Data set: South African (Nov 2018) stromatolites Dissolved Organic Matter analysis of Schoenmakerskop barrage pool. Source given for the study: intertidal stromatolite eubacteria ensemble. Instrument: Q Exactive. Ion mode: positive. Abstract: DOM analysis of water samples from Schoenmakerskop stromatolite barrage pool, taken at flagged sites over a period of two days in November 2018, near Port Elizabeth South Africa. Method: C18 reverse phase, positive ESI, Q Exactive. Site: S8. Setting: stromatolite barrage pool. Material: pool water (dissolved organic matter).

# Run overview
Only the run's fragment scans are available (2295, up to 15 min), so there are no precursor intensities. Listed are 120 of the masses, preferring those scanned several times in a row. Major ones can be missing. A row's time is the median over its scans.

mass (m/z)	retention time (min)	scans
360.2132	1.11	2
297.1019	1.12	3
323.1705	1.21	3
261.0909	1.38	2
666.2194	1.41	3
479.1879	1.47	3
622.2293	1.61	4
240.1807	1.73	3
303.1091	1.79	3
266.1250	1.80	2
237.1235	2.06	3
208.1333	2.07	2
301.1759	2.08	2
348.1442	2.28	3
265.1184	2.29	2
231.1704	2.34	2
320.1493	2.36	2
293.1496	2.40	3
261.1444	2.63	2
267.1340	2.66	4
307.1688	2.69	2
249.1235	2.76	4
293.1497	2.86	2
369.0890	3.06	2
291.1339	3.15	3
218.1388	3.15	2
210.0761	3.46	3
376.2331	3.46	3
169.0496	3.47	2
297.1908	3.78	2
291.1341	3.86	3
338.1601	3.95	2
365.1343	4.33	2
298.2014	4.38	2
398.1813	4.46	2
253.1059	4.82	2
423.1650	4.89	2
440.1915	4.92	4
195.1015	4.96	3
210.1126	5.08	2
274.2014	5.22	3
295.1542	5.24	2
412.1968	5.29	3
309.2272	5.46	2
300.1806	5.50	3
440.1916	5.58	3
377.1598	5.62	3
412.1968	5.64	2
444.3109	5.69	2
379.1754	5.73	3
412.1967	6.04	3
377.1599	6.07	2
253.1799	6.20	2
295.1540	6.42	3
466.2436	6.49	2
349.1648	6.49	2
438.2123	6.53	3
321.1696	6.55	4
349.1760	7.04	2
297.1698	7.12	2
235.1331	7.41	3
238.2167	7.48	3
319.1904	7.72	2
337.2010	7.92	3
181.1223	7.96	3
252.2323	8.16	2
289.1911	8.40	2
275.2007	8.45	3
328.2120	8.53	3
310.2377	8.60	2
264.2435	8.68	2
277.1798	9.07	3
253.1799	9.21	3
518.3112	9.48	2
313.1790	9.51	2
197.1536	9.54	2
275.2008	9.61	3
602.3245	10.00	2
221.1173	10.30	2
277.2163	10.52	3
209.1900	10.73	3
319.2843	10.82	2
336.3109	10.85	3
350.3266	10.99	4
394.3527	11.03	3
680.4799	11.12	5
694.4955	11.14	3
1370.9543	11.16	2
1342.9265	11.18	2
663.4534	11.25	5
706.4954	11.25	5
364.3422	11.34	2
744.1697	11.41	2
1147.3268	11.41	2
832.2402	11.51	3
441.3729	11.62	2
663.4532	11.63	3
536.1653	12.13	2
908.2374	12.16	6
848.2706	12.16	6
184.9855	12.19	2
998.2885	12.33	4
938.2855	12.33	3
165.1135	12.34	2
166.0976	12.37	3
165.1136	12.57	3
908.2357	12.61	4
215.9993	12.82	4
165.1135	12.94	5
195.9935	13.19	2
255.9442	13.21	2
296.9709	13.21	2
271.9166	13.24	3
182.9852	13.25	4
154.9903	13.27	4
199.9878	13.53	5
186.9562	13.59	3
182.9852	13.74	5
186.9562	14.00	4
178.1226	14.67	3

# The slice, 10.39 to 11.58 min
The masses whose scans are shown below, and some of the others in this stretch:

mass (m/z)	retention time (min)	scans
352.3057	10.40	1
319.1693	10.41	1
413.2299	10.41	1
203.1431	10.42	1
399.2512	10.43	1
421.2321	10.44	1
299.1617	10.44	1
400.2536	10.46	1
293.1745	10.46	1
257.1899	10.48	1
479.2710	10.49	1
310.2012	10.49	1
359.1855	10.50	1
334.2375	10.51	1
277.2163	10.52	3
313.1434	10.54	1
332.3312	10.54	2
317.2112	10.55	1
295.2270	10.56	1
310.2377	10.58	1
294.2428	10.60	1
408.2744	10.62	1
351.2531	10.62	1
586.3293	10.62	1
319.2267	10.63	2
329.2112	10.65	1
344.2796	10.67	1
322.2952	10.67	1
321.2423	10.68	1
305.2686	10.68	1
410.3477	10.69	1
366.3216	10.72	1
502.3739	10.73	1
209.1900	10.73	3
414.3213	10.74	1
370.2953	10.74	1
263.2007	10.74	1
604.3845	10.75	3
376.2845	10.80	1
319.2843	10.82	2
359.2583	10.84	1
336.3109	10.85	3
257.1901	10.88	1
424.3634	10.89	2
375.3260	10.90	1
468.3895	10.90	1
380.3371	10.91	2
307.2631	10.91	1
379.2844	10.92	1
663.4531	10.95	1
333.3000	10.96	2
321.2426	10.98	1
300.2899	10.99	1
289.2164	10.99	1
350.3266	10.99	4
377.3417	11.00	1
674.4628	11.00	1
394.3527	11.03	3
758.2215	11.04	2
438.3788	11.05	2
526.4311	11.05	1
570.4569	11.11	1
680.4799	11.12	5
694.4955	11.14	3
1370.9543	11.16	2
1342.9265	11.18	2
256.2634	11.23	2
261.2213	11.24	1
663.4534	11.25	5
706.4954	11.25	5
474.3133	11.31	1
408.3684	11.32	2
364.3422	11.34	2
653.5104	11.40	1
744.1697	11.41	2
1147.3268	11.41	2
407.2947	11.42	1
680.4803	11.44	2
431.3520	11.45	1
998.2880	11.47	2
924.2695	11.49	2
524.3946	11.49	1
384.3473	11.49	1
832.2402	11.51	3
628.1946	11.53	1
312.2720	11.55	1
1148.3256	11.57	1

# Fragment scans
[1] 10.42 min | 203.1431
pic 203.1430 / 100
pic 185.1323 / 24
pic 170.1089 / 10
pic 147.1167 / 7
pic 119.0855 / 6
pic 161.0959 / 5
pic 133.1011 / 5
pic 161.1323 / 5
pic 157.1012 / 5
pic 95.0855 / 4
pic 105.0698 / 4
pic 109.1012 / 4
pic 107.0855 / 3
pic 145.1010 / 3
Ion formula C14H19O+; adduct and structure open. Estimated probability 1.00.
Peak assignments:
95.0855: C7H11+
105.0698: C8H9+ loss of C6H10O
107.0855: C8H11+ loss of C6H8O
109.1012: C8H13+ loss of C6H6O
119.0855: C9H11+ loss of C5H8O
145.1010: C11H13+ loss of C3H6O
147.1167: C11H15+ loss of C3H4O
157.1012: C12H13+ loss of C2H6O
161.0959: C11H13O+ loss of C3H6
161.1323: C12H17+ loss of C2H2O
170.1089: C13H14+•
185.1323: C14H17+ loss of H2O
203.1430: C14H19O+ precursor

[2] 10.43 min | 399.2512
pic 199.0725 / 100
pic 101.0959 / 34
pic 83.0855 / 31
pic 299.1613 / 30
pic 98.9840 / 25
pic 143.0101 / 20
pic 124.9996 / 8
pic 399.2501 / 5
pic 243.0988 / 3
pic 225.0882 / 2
[M+H]+ of Tri(butoxyethyl)phosphate (C18H39O7P); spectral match. CCCCOCCOP(=O)(OCCOCCCC)OCCOCCCC.
Peak assignments:
83.0855: C6H11+
98.9840: H4O4P+
101.0959: C6H13O+ (piece *CCOCCCC)
124.9996: C2H6O4P+
143.0101: C2H8O5P+
199.0725: C6H16O5P+
225.0882: C8H18O5P+
243.0988: C8H20O6P+
299.1613: C12H28O6P+ (piece *OP(=O)(OCCOCCCC)OCCOCCCC)
399.2501: C18H40O7P+ precursor

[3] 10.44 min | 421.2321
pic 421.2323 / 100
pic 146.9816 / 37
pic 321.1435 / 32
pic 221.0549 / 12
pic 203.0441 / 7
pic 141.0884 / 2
Elutes with scan 2, and together they fit one molecule, C18H39O7P, as [M+H]+ there and [M+Na]+ here. The ion is then C18H39NaO7P+.
Peak assignments:
141.0884: C6H14NaO2+
146.9816: C2H5NaO4P+
203.0441: C6H13NaO4P+
221.0549: C6H15NaO5P+
321.1435: C12H27NaO6P+
421.2323: C18H39NaO7P+ precursor
Candidates for C18H39O7P [M+Na]+, with the chance of each:
Tri(butoxyethyl)phosphate, CCCCOCCOP(=O)(OCCOCCCC)OCCOCCCC (17%)
something else (83%)

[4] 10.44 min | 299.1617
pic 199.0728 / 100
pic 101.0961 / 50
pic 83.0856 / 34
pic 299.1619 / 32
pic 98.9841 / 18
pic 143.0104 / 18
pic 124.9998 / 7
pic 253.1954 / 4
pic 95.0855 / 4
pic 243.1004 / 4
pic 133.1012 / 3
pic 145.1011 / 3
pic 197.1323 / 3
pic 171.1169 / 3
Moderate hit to Bis(2-butoxyethyl) hydrogen phosphate, CCCCOCCOP(=O)(O)OCCOCCCC; C12H27O6P as [M+H]+. The formula is firmer than the structure.
Peak assignments:
83.0856: C6H11+
98.9841: H4O4P+
101.0961: C6H13O+
143.0104: C2H8O5P+
199.0728: C6H16O5P+
299.1619: C12H28O6P+ precursor

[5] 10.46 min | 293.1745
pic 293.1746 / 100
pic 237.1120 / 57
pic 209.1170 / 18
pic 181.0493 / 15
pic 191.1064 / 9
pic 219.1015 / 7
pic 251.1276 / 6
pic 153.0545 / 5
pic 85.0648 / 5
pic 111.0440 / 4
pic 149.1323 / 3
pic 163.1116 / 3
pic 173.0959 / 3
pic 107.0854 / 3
Ion formula C17H25O4+; adduct and structure open. Estimated probability 0.99.
Peak assignments:
85.0648: C5H9O+
107.0854: C8H11+
111.0440: C6H7O2+
149.1323: C11H17+
153.0545: C8H9O3+
163.1116: C11H15O+
173.0959: C12H13O+
181.0493: C9H9O4+
191.1064: C12H15O2+
209.1170: C12H17O3+ loss of C5H8O
219.1015: C13H15O3+ loss of C4H10O
237.1120: C13H17O4+ loss of C4H8
251.1276: C14H19O4+ loss of C3H6
293.1746: C17H25O4+ precursor

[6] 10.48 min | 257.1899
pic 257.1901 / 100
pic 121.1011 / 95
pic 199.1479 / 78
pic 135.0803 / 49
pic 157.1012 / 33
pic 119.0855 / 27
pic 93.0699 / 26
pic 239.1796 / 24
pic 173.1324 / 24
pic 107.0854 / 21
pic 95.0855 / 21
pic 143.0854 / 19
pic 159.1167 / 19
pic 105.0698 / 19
Ion formula C18H25O+; adduct and structure open. Estimated probability 1.00.
Peak assignments:
93.0699: C7H9+
95.0855: C7H11+
105.0698: C8H9+
107.0854: C8H11+
119.0855: C9H11+
143.0854: C11H11+
157.1012: C12H13+
159.1167: C12H15+ loss of C6H10O
173.1324: C13H17+ loss of C5H8O
199.1479: C15H19+ loss of C3H6O
239.1796: C18H23+ loss of H2O
257.1901: C18H25O+ precursor

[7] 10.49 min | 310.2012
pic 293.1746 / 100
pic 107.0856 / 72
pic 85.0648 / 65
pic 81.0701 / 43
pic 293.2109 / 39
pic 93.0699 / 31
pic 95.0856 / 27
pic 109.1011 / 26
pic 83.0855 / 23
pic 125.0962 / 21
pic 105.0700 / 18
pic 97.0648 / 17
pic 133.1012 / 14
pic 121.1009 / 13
Ion C17H28NO4+, likely [M+NH4]+ of C17H24O4; structure open. Estimated probability 0.81.
Peak assignments:
81.0701: C6H9+
83.0855: C6H11+
85.0648: C5H9O+
93.0699: C7H9+
95.0856: C7H11+
97.0648: C6H9O+
105.0700: C8H9+
107.0856: C8H11+
109.1011: C8H13+
125.0962: C8H13O+
293.1746: C17H25O4+ loss of NH3

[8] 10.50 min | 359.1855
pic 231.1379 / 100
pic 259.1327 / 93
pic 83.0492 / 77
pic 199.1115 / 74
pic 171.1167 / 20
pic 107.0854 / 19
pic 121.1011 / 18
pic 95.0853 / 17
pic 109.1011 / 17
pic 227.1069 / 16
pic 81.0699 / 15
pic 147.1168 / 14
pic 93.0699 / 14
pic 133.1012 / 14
Ion formula C21H27O5+; adduct and structure open. Estimated probability 1.00.
Peak assignments:
81.0699: C6H9+
83.0492: C5H7O+
93.0699: C7H9+
95.0853: C7H11+
107.0854: C8H11+
109.1011: C8H13+
147.1168: C11H15+
171.1167: C13H15+
199.1115: C14H15O+
227.1069: C15H15O2+
231.1379: C15H19O2+
259.1327: C16H19O3+

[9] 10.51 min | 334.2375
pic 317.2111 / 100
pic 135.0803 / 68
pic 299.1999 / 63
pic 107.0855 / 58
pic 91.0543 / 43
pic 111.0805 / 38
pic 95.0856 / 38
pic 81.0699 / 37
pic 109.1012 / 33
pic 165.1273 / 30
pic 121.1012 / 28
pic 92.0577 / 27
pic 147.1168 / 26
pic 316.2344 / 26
Ion formula C20H32NO3+; adduct and structure open. Estimated probability 1.00.
Peak assignments:
81.0699: C6H9+
91.0543: C7H7+
95.0856: C7H11+
107.0855: C8H11+
109.1012: C8H13+
111.0805: C7H11O+
147.1168: C11H15+
165.1273: C11H17O+
299.1999: C20H27O2+ loss of H2O + NH3
317.2111: C20H29O3+ loss of NH3

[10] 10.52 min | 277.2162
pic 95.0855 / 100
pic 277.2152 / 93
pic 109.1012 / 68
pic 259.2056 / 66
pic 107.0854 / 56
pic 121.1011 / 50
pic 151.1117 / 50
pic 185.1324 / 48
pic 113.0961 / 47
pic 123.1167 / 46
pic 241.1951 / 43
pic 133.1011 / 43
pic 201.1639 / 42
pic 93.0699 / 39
Ion formula C18H29O2+; adduct and structure open. Estimated probability 1.00.
Peak assignments:
93.0699: C7H9+
95.0855: C7H11+
107.0854: C8H11+
109.1012: C8H13+
113.0961: C7H13O+
123.1167: C9H15+
151.1117: C10H15O+
201.1639: C15H21+ loss of C3H8O2
241.1951: C18H25+ loss of 2 H2O
259.2056: C18H27O+ loss of H2O
277.2152: C18H29O2+ precursor

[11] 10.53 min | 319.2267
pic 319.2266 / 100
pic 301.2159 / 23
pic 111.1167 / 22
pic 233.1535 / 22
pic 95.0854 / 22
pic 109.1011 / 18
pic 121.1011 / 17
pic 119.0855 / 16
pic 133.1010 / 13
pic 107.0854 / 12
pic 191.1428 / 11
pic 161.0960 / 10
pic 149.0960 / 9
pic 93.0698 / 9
Ion formula C20H31O3+; adduct and structure open. Estimated probability 0.99.
Peak assignments:
93.0698: C7H9+
95.0854: C7H11+
107.0854: C8H11+
109.1011: C8H13+
111.1167: C8H15+
119.0855: C9H11+
149.0960: C10H13O+
161.0960: C11H13O+
191.1428: C13H19O+
233.1535: C15H21O2+ loss of C5H10O
301.2159: C20H29O2+ loss of H2O
319.2266: C20H31O3+ precursor

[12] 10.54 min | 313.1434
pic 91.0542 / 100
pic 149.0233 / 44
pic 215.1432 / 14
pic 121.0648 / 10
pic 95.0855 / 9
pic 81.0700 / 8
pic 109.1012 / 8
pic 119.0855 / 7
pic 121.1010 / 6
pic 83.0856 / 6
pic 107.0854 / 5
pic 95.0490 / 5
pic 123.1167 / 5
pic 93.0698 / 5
Ion formula C19H21O4+; adduct and structure open. Estimated probability 1.00. Likely class: Benzene and substituted derivatives.
Peak assignments:
81.0700: C6H9+
83.0856: C6H11+
91.0542: C7H7+
93.0698: C7H9+
95.0490: C6H7O+
95.0855: C7H11+
107.0854: C8H11+
109.1012: C8H13+
119.0855: C9H11+
121.0648: C8H9O+
123.1167: C9H15+
149.0233: C8H5O3+
215.1432: C15H19O+ loss of C4H2O3

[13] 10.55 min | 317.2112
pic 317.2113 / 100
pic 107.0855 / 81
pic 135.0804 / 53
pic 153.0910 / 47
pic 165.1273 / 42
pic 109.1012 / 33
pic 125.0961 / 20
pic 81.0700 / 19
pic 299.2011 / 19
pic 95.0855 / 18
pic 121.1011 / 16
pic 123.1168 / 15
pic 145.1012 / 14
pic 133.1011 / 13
Ion formula C20H29O3+; adduct and structure open. Estimated probability 1.00.
Peak assignments:
81.0700: C6H9+
95.0855: C7H11+
107.0855: C8H11+
109.1012: C8H13+
123.1168: C9H15+
125.0961: C8H13O+
145.1012: C11H13+
153.0910: C9H13O2+
165.1273: C11H17O+
299.2011: C20H27O2+ loss of H2O
317.2113: C20H29O3+ precursor

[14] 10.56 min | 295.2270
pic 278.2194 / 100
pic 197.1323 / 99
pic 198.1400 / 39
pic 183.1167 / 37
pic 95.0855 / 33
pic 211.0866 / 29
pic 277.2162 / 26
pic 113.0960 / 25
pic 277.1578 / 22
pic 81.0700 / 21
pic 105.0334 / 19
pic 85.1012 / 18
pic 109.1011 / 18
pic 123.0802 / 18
Ion C18H31O3+, likely [M+H]+ of C18H30O3; structure open. Estimated probability 0.83.
Peak assignments:
81.0700: C6H9+
85.1012: C6H13+
95.0855: C7H11+
105.0334: C7H5O+
109.1011: C8H13+
113.0960: C7H13O+
197.1323: C15H17+
198.1400: C15H18+•
277.2162: C18H29O2+ loss of H2O

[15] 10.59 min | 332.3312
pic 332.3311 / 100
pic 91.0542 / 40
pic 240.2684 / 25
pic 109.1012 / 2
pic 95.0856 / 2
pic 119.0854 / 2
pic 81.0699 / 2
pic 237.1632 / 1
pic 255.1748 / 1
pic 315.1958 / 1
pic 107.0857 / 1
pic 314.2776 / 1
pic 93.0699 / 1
[M]+ of C23H42N: Benzyl-dimethyl-tetradecylammonium, CCCCCCCCCCCCCC[N+](C)(C)Cc1ccccc1, or an isomer much like it. Estimated probability 0.95.
Peak assignments:
81.0699: C6H9+
91.0542: C7H7+
95.0856: C7H11+
109.1012: C8H13+
119.0854: C9H11+
240.2684: C16H34N+ loss of C7H8
332.3311: C23H42N+ precursor

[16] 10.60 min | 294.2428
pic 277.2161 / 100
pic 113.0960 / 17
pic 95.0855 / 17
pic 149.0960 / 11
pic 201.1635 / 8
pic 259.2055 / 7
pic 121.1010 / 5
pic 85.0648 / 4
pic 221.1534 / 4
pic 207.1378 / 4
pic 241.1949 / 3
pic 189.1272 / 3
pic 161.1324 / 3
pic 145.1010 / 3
Ion C18H32NO2+, likely [M+NH4]+ of C18H28O2; structure open. Estimated probability 0.98.
Peak assignments:
85.0648: C5H9O+
95.0855: C7H11+
113.0960: C7H13O+
149.0960: C10H13O+
201.1635: C15H21+
259.2055: C18H27O+ loss of H2O + NH3
277.2161: C18H29O2+ loss of NH3

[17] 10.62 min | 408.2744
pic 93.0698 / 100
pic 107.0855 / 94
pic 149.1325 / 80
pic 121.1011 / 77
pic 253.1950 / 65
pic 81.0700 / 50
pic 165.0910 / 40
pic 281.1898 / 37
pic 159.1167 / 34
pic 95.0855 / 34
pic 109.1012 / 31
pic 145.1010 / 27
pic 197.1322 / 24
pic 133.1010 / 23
Ion formula C23H38NO5+; adduct and structure open. Estimated probability 1.00.
Peak assignments:
81.0700: C6H9+
93.0698: C7H9+
95.0855: C7H11+
107.0855: C8H11+
109.1012: C8H13+
145.1010: C11H13+
149.1325: C11H17+
159.1167: C12H15+
165.0910: C10H13O2+
197.1322: C15H17+
281.1898: C20H25O+

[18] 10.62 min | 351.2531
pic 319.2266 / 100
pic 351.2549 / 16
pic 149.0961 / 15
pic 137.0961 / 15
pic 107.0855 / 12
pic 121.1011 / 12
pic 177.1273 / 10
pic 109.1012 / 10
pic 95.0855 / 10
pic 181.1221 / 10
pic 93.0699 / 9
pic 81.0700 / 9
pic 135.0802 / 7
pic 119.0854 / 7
Ion C21H35O4+, likely [M+H]+ of C21H34O4; structure open. Estimated probability 0.74.
Peak assignments:
81.0700: C6H9+
93.0699: C7H9+
95.0855: C7H11+
107.0855: C8H11+
109.1012: C8H13+
119.0854: C9H11+
137.0961: C9H13O+
149.0961: C10H13O+
177.1273: C12H17O+
181.1221: C11H17O2+
319.2266: C20H31O3+ loss of CH4O
351.2549: C21H35O4+ precursor

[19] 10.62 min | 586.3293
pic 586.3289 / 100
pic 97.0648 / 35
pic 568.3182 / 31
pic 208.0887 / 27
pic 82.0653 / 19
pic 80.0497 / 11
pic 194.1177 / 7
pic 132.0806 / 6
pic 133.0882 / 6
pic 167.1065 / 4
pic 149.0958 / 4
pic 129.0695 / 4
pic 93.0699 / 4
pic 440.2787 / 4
Precursor loses H2O to 568.3182. Formula candidates: C33H49NO6P+, score 0.82; C35H44N3O5+, score 0.15. Under C33H49NO6P+: peaks explained: 568.3182 C33H47NO5P+, 194.1177 C11H16NO2+, 167.1065 C10H15O2+, 149.0958 C10H13O+, 132.0806 C9H10N+, 129.0695 C10H9+, 97.0648 C6H9O+, 93.0699 C7H9+, 82.0653 C5H8N+, 80.0497 C5H6N+. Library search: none.

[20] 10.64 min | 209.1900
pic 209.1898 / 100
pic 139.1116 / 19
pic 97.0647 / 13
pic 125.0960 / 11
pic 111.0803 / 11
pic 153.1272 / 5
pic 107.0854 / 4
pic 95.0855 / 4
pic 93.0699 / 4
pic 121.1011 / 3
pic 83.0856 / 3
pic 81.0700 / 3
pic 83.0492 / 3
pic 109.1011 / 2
Ion formula C14H25O+; adduct and structure open. Estimated probability 1.00.
Peak assignments:
81.0700: C6H9+
83.0492: C5H7O+
83.0856: C6H11+
93.0699: C7H9+
95.0855: C7H11+
97.0647: C6H9O+
107.0854: C8H11+
109.1011: C8H13+
111.0803: C7H11O+ loss of C7H14
125.0960: C8H13O+ loss of C6H12
139.1116: C9H15O+ loss of C5H10
153.1272: C10H17O+ loss of C4H8
209.1898: C14H25O+ precursor

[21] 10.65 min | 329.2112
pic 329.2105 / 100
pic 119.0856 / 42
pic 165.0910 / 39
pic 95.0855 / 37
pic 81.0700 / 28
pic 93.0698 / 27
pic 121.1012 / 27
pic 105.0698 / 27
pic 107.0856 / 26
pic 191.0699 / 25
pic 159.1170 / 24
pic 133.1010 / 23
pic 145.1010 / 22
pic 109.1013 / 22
Best ion formula, uncertain: C19H30NaO3+. Estimated probability 0.71.
Peak assignments:
81.0700: C6H9+
93.0698: C7H9+
95.0855: C7H11+
105.0698: C8H9+
107.0856: C8H11+
109.1013: C8H13+
119.0856: C9H11+
145.1010: C11H13+
159.1170: C12H15+
165.0910: C10H13O2+
329.2105: C19H30NaO3+ precursor

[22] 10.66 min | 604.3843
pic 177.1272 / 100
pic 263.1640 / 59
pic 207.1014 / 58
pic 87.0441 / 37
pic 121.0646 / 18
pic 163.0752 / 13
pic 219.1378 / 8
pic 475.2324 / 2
[M+NH4]+ of C34H50O8, probably Cc1cc(CCC(=O)OCCOCCOCCOC(=O)CCc2cc(C)c(O)c(C(C)(C)C)c2)cc(C(C)(C)C)c1O. Estimated probability 0.85.
Peak assignments:
87.0441: C4H7O2+
121.0646: C8H9O+
163.0752: C10H11O2+
177.1272: C12H17O+ (piece *Cc1cc(C)c(O)c(C(C)(C)C)c1)
207.1014: C12H15O3+
219.1378: C14H19O2+ (piece *C(=O)CCc1cc(C)c(O)c(C(C)(C)C)c1)
263.1640: C16H23O3+ (piece *CCOC(=O)CCc1cc(C)c(O)c(C(C)(C)C)c1)
Candidates for C34H50O8 [M+NH4]+, with the chance of each:
Cc1cc(CCC(=O)OCCOCCOCCOC(=O)CCc2cc(C)c(O)c(C(C)(C)C)c2)cc(C(C)(C)C)c1O (85%)
something else (15%)

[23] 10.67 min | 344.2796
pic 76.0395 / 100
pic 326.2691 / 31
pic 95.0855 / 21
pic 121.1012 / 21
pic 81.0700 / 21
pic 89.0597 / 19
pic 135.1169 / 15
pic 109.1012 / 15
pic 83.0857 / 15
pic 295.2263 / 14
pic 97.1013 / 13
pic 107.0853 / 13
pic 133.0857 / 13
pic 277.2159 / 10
Ion formula C19H38NO4+; adduct and structure open. Estimated probability 1.00.
Peak assignments:
76.0395: C2H6NO2+
81.0700: C6H9+
83.0857: C6H11+
95.0855: C7H11+
97.1013: C7H13+
107.0853: C8H11+
109.1012: C8H13+
135.1169: C10H15+
277.2159: C18H29O2+
295.2263: C18H31O3+
326.2691: C19H36NO3+ loss of H2O

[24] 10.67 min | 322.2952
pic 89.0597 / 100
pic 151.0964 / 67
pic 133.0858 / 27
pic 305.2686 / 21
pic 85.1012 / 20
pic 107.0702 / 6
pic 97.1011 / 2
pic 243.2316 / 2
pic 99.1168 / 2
Tentatively 2-[2-(2-undecoxyethoxy)ethoxy]ethanol, CCCCCCCCCCCOCCOCCOCCO or a related isomer (C17H36O4, [M+NH4]+). Estimated probability 0.69.
Peak assignments:
85.1012: C6H13+
107.0702: C4H11O3+
151.0964: C6H15O4+
305.2686: C17H37O4+ loss of NH3

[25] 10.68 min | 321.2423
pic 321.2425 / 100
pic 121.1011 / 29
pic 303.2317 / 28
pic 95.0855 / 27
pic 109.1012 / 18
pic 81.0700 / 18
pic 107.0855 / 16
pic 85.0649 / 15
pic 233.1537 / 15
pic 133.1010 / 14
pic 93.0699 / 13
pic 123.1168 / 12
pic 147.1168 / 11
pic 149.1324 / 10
Ion formula C20H33O3+; adduct and structure open. Estimated probability 1.00.
Peak assignments:
81.0700: C6H9+
85.0649: C5H9O+
93.0699: C7H9+
95.0855: C7H11+
107.0855: C8H11+
109.1012: C8H13+
123.1168: C9H15+
147.1168: C11H15+
149.1324: C11H17+
233.1537: C15H21O2+ loss of C5H12O
303.2317: C20H31O2+ loss of H2O
321.2425: C20H33O3+ precursor

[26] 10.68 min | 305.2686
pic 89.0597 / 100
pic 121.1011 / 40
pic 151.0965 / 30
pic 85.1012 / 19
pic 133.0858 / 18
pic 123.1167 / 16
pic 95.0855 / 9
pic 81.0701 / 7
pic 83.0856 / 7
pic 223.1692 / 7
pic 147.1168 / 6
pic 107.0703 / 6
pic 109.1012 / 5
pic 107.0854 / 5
Appears at about the same time as scan 24, and together they fit one molecule, C17H36O4, as [M+NH4]+ there and [M+H]+ here. Tentatively 2-[2-(2-undecoxyethoxy)ethoxy]ethanol, CCCCCCCCCCCOCCOCCOCCO or a related isomer (C17H36O4, [M+H]+). Estimated probability 0.57. Likely class: Organooxygen compounds.
Peak assignments:
81.0701: C6H9+
83.0856: C6H11+
85.1012: C6H13+
95.0855: C7H11+
107.0703: C4H11O3+
107.0854: C8H11+
109.1012: C8H13+
123.1167: C9H15+
147.1168: C11H15+
151.0965: C6H15O4+

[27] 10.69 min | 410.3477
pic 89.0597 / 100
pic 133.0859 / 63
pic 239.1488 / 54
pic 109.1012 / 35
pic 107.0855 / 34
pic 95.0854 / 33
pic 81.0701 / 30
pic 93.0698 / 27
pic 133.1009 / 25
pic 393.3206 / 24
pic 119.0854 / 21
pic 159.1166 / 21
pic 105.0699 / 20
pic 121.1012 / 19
Tentatively 2-[2-[2-[2-(2-undecoxyethoxy)ethoxy]ethoxy]ethoxy]ethanol, CCCCCCCCCCCOCCOCCOCCOCCOCCO or a related isomer (C21H44O6, [M+NH4]+). Estimated probability 0.51. Likely class: Organooxygen compounds.
Peak assignments:
81.0701: C6H9+
93.0698: C7H9+
95.0854: C7H11+
105.0699: C8H9+
107.0855: C8H11+
109.1012: C8H13+
119.0854: C9H11+
159.1166: C12H15+
239.1488: C10H23O6+
393.3206: C21H45O6+ loss of NH3
Candidates for C21H44O6 [M+NH4]+, with the chance of each:
2-[2-[2-[2-(2-undecoxyethoxy)ethoxy]ethoxy]ethoxy]ethanol, CCCCCCCCCCCOCCOCCOCCOCCOCCO (41%)
something else (59%)

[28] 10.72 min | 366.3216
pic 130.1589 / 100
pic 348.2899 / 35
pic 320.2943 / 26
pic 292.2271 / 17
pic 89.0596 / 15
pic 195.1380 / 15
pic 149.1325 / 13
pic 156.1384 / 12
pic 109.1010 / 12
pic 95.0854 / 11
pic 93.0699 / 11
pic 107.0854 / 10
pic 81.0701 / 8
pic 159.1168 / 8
Best ion formula, uncertain: C19H44NO5+. Estimated probability 0.58.
Peak assignments:
81.0701: C6H9+
93.0699: C7H9+
95.0854: C7H11+
107.0854: C8H11+
109.1010: C8H13+
130.1589: C8H20N+
149.1325: C11H17+
156.1384: C9H18NO+
159.1168: C12H15+
195.1380: C12H19O2+

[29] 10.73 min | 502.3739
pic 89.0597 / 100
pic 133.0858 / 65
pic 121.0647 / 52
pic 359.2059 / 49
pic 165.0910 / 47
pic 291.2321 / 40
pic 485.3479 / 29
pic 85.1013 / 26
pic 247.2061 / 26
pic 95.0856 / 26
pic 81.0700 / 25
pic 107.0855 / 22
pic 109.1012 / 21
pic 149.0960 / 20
Ion formula C27H52NO7+; adduct and structure open. Estimated probability 1.00.
Peak assignments:
81.0700: C6H9+
85.1013: C6H13+
95.0856: C7H11+
107.0855: C8H11+
109.1012: C8H13+
121.0647: C8H9O+
149.0960: C10H13O+
165.0910: C10H13O2+
247.2061: C17H27O+
359.2059: C18H31O7+
485.3479: C27H49O7+ loss of NH3

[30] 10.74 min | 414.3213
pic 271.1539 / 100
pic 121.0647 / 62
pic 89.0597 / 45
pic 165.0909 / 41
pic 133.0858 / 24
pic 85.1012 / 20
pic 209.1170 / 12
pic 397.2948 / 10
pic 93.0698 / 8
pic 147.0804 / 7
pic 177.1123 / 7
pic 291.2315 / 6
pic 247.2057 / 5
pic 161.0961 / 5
Ion C23H44NO5+, likely [M+NH4]+ of C23H40O5; structure open. Estimated probability 0.99.
Peak assignments:
85.1012: C6H13+
93.0698: C7H9+
121.0647: C8H9O+
147.0804: C10H11O+
161.0961: C11H13O+
165.0909: C10H13O2+
209.1170: C12H17O3+
271.1539: C14H23O5+
397.2948: C23H41O5+ loss of NH3

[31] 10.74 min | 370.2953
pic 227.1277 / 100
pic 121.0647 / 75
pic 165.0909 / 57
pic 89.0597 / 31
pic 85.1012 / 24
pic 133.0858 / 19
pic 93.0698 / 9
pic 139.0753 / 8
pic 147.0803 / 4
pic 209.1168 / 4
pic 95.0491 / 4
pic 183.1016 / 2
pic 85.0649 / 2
Ion C21H40NO4+, likely [M+NH4]+ of C21H36O4; structure open. Estimated probability 0.99. Likely class: Phenol ethers.
Peak assignments:
85.1012: C6H13+
93.0698: C7H9+
121.0647: C8H9O+
139.0753: C8H11O2+
165.0909: C10H13O2+
227.1277: C12H19O4+
Candidates for C21H36O4 [M+NH4]+, with the chance of each:
CCCCCCC(C)(C)c1ccc(OCCOCCOCCO)cc1 (29%)
something else (71%)

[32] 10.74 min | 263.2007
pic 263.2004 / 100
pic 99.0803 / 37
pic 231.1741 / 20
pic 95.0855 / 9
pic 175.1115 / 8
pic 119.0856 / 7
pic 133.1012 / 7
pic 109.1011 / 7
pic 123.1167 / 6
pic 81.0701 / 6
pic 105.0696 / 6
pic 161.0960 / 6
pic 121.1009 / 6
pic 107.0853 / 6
Ion formula C17H27O2+; adduct and structure open. Estimated probability 1.00.
Peak assignments:
81.0701: C6H9+
95.0855: C7H11+
99.0803: C6H11O+
105.0696: C8H9+
107.0853: C8H11+
109.1011: C8H13+
119.0856: C9H11+
123.1167: C9H15+
161.0960: C11H13O+
175.1115: C12H15O+ loss of C5H12O
231.1741: C16H23O+ loss of CH4O
263.2004: C17H27O2+ precursor

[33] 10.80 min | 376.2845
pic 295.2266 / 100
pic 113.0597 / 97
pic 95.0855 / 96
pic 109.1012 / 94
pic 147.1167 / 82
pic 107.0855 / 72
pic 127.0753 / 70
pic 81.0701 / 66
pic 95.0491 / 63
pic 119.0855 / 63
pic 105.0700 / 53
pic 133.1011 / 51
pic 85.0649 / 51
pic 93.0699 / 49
Ion formula C23H38NO3+; adduct and structure open. Estimated probability 1.00.
Peak assignments:
81.0701: C6H9+
85.0649: C5H9O+
93.0699: C7H9+
95.0491: C6H7O+
95.0855: C7H11+
105.0700: C8H9+
107.0855: C8H11+
109.1012: C8H13+
113.0597: C6H9O2+
119.0855: C9H11+
127.0753: C7H11O2+
147.1167: C11H15+
295.2266: C18H31O3+ loss of C5H7N

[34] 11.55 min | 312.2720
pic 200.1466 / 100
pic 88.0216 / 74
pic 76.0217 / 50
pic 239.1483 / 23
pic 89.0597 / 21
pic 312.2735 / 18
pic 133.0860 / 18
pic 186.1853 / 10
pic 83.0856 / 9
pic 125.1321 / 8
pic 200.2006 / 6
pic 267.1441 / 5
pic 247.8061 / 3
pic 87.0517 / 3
Best ion formula, uncertain: C19H38NS+. Estimated probability 0.86.
Peak assignments:
76.0217: C2H6NS+
83.0856: C6H11+
88.0216: C3H6NS+
125.1321: C9H17+
200.1466: C11H22NS+
312.2735: C19H38NS+ precursor

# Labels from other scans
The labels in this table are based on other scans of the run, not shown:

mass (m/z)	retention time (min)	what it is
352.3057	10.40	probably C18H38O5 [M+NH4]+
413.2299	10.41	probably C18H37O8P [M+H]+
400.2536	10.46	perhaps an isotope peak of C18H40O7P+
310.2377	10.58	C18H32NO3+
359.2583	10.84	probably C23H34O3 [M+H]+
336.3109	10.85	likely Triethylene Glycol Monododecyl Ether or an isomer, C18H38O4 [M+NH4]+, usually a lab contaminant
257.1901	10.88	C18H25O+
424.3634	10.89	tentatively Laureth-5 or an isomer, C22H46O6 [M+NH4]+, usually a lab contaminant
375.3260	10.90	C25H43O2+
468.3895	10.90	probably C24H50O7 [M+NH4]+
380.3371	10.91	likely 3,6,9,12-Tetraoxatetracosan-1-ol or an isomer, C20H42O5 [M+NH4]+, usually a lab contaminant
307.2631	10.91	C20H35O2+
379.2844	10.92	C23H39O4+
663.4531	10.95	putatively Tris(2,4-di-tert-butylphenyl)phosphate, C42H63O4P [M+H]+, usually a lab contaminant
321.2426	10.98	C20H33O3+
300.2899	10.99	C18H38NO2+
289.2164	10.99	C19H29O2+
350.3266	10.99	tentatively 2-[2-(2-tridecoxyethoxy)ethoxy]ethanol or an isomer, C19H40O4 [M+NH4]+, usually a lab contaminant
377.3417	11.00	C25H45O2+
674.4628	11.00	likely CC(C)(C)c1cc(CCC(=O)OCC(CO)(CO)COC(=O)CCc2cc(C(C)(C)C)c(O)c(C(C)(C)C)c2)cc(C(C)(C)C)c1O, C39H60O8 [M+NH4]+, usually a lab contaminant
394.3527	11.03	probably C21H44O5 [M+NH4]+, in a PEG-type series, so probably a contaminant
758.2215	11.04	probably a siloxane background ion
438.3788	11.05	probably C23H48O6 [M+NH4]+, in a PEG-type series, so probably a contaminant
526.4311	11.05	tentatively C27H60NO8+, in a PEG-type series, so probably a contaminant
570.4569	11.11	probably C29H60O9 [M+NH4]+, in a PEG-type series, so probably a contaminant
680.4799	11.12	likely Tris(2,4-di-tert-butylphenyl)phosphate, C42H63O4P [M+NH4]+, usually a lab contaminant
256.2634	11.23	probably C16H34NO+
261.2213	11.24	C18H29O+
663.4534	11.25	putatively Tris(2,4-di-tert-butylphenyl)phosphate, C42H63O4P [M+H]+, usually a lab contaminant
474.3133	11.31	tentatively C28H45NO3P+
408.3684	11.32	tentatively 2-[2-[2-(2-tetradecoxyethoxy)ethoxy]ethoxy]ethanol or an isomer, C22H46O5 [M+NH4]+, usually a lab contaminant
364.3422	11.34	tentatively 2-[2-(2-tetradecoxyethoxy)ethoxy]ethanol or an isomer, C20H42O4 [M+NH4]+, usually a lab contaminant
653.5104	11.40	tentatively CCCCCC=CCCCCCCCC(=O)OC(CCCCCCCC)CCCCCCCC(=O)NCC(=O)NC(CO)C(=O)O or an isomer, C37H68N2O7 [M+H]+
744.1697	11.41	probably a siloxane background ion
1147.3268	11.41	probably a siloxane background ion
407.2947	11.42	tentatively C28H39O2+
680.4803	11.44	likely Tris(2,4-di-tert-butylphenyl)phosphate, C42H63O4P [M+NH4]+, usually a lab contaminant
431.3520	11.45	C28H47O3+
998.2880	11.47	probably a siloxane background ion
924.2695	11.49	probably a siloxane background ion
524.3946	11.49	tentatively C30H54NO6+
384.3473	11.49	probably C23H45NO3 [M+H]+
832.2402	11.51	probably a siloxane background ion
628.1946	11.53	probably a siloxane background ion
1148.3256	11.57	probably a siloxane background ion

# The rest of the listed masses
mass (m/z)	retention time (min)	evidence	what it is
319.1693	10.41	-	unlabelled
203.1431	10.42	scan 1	C14H19O+
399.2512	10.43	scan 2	putatively Tri(butoxyethyl)phosphate, C18H39O7P [M+H]+, usually a lab contaminant
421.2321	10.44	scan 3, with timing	probably [M+Na]+ of the molecule that gives 399.2512 (putatively Tri(butoxyethyl)phosphate), usually a lab contaminant
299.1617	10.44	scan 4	tentatively Bis(2-butoxyethyl) hydrogen phosphate or an isomer, C12H27O6P [M+H]+, usually a lab contaminant
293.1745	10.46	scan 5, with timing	probably [M+H]+ of the molecule that gives 310.2012 (C17H24O4)
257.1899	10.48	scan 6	C18H25O+
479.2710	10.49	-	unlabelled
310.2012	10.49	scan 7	probably C17H24O4 [M+NH4]+
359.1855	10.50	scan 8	C21H27O5+
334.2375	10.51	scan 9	C20H32NO3+
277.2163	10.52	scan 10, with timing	probably [M+H]+ of the molecule that gives 294.2428 (C18H28O2)
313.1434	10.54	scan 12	C19H21O4+
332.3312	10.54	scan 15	Benzyl-dimethyl-tetradecylammonium or an isomer, C23H42N [M]+, usually a lab contaminant
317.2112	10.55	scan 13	C20H29O3+
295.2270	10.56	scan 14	probably C18H30O3 [M+H]+
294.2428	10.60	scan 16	probably C18H28O2 [M+NH4]+
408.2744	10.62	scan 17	C23H38NO5+
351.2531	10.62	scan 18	probably C21H34O4 [M+H]+
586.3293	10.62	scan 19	unlabelled
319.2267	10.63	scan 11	C20H31O3+
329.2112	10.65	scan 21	tentatively C19H30NaO3+
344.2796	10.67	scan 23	C19H38NO4+
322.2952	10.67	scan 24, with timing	probably [M+NH4]+ of the molecule that gives 305.2686 (tentatively 2-[2-(2-undecoxyethoxy)ethoxy]ethanol or an isomer), usually a lab contaminant
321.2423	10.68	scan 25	C20H33O3+
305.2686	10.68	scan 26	tentatively 2-[2-(2-undecoxyethoxy)ethoxy]ethanol or an isomer, C17H36O4 [M+H]+, usually a lab contaminant
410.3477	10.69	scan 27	tentatively 2-[2-[2-[2-(2-undecoxyethoxy)ethoxy]ethoxy]ethoxy]ethanol or an isomer, C21H44O6 [M+NH4]+, usually a lab contaminant
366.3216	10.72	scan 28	tentatively C19H44NO5+
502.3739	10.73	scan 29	C27H52NO7+
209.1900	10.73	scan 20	C14H25O+
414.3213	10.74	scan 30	probably C23H40O5 [M+NH4]+
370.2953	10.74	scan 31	probably C21H36O4 [M+NH4]+
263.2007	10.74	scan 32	C17H27O2+
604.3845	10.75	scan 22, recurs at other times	likely Cc1cc(CCC(=O)OCCOCCOCCOC(=O)CCc2cc(C)c(O)c(C(C)(C)C)c2)cc(C(C)(C)C)c1O, C34H50O8 [M+NH4]+, usually a lab contaminant (perhaps background, or a peak's tail)
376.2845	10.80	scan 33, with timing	probably [M+NH4]+ of the molecule that gives 359.2583 (C23H34O3)
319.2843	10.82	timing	probably [M+H]+ of the molecule that gives 336.3109 (likely Triethylene Glycol Monododecyl Ether or an isomer), usually a lab contaminant
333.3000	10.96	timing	probably [M+H]+ of the molecule that gives 350.3266 (tentatively 2-[2-(2-tridecoxyethoxy)ethoxy]ethanol or an isomer), usually a lab contaminant
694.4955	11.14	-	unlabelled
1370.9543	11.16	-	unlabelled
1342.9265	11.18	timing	probably [2M+NH4]+ of the molecule that gives 663.4534 (putatively Tris(2,4-di-tert-butylphenyl)phosphate), usually a lab contaminant
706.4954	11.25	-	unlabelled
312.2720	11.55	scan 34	tentatively C19H38NS+

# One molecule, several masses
- At 10.43 min, 2 masses probably come from one molecule, putatively Tri(butoxyethyl)phosphate (C18H39O7P), usually a lab contaminant: 399.2512 [M+H]+ and 421.2321 [M+Na]+.
- At 10.49 min, 2 masses probably come from one molecule, C17H24O4: 310.2012 [M+NH4]+ and 293.1745 [M+H]+.
- At 10.60 min, 2 masses probably come from one molecule, C18H28O2: 294.2428 [M+NH4]+ and 277.2163 [M+H]+.
- At 10.68 min, 2 masses probably come from one molecule, tentatively 2-[2-(2-undecoxyethoxy)ethoxy]ethanol or an isomer (C17H36O4), usually a lab contaminant: 305.2686 [M+H]+ and 322.2952 [M+NH4]+.
- At 10.84 min, 2 masses probably come from one molecule, C23H34O3: 359.2583 [M+H]+ and 376.2845 [M+NH4]+.
- At 10.85 min, 2 masses probably come from one molecule, likely Triethylene Glycol Monododecyl Ether or an isomer (C18H38O4), usually a lab contaminant: 336.3109 [M+NH4]+ and 319.2843 [M+H]+.
- At 10.99 min, 2 masses probably come from one molecule, tentatively 2-[2-(2-tridecoxyethoxy)ethoxy]ethanol or an isomer (C19H40O4), usually a lab contaminant: 350.3266 [M+NH4]+ and 333.3000 [M+H]+.
- At 11.25 min, 2 masses probably come from one molecule, putatively Tris(2,4-di-tert-butylphenyl)phosphate (C42H63O4P), usually a lab contaminant: 663.4534 [M+H]+ and 1342.9265 [2M+NH4]+.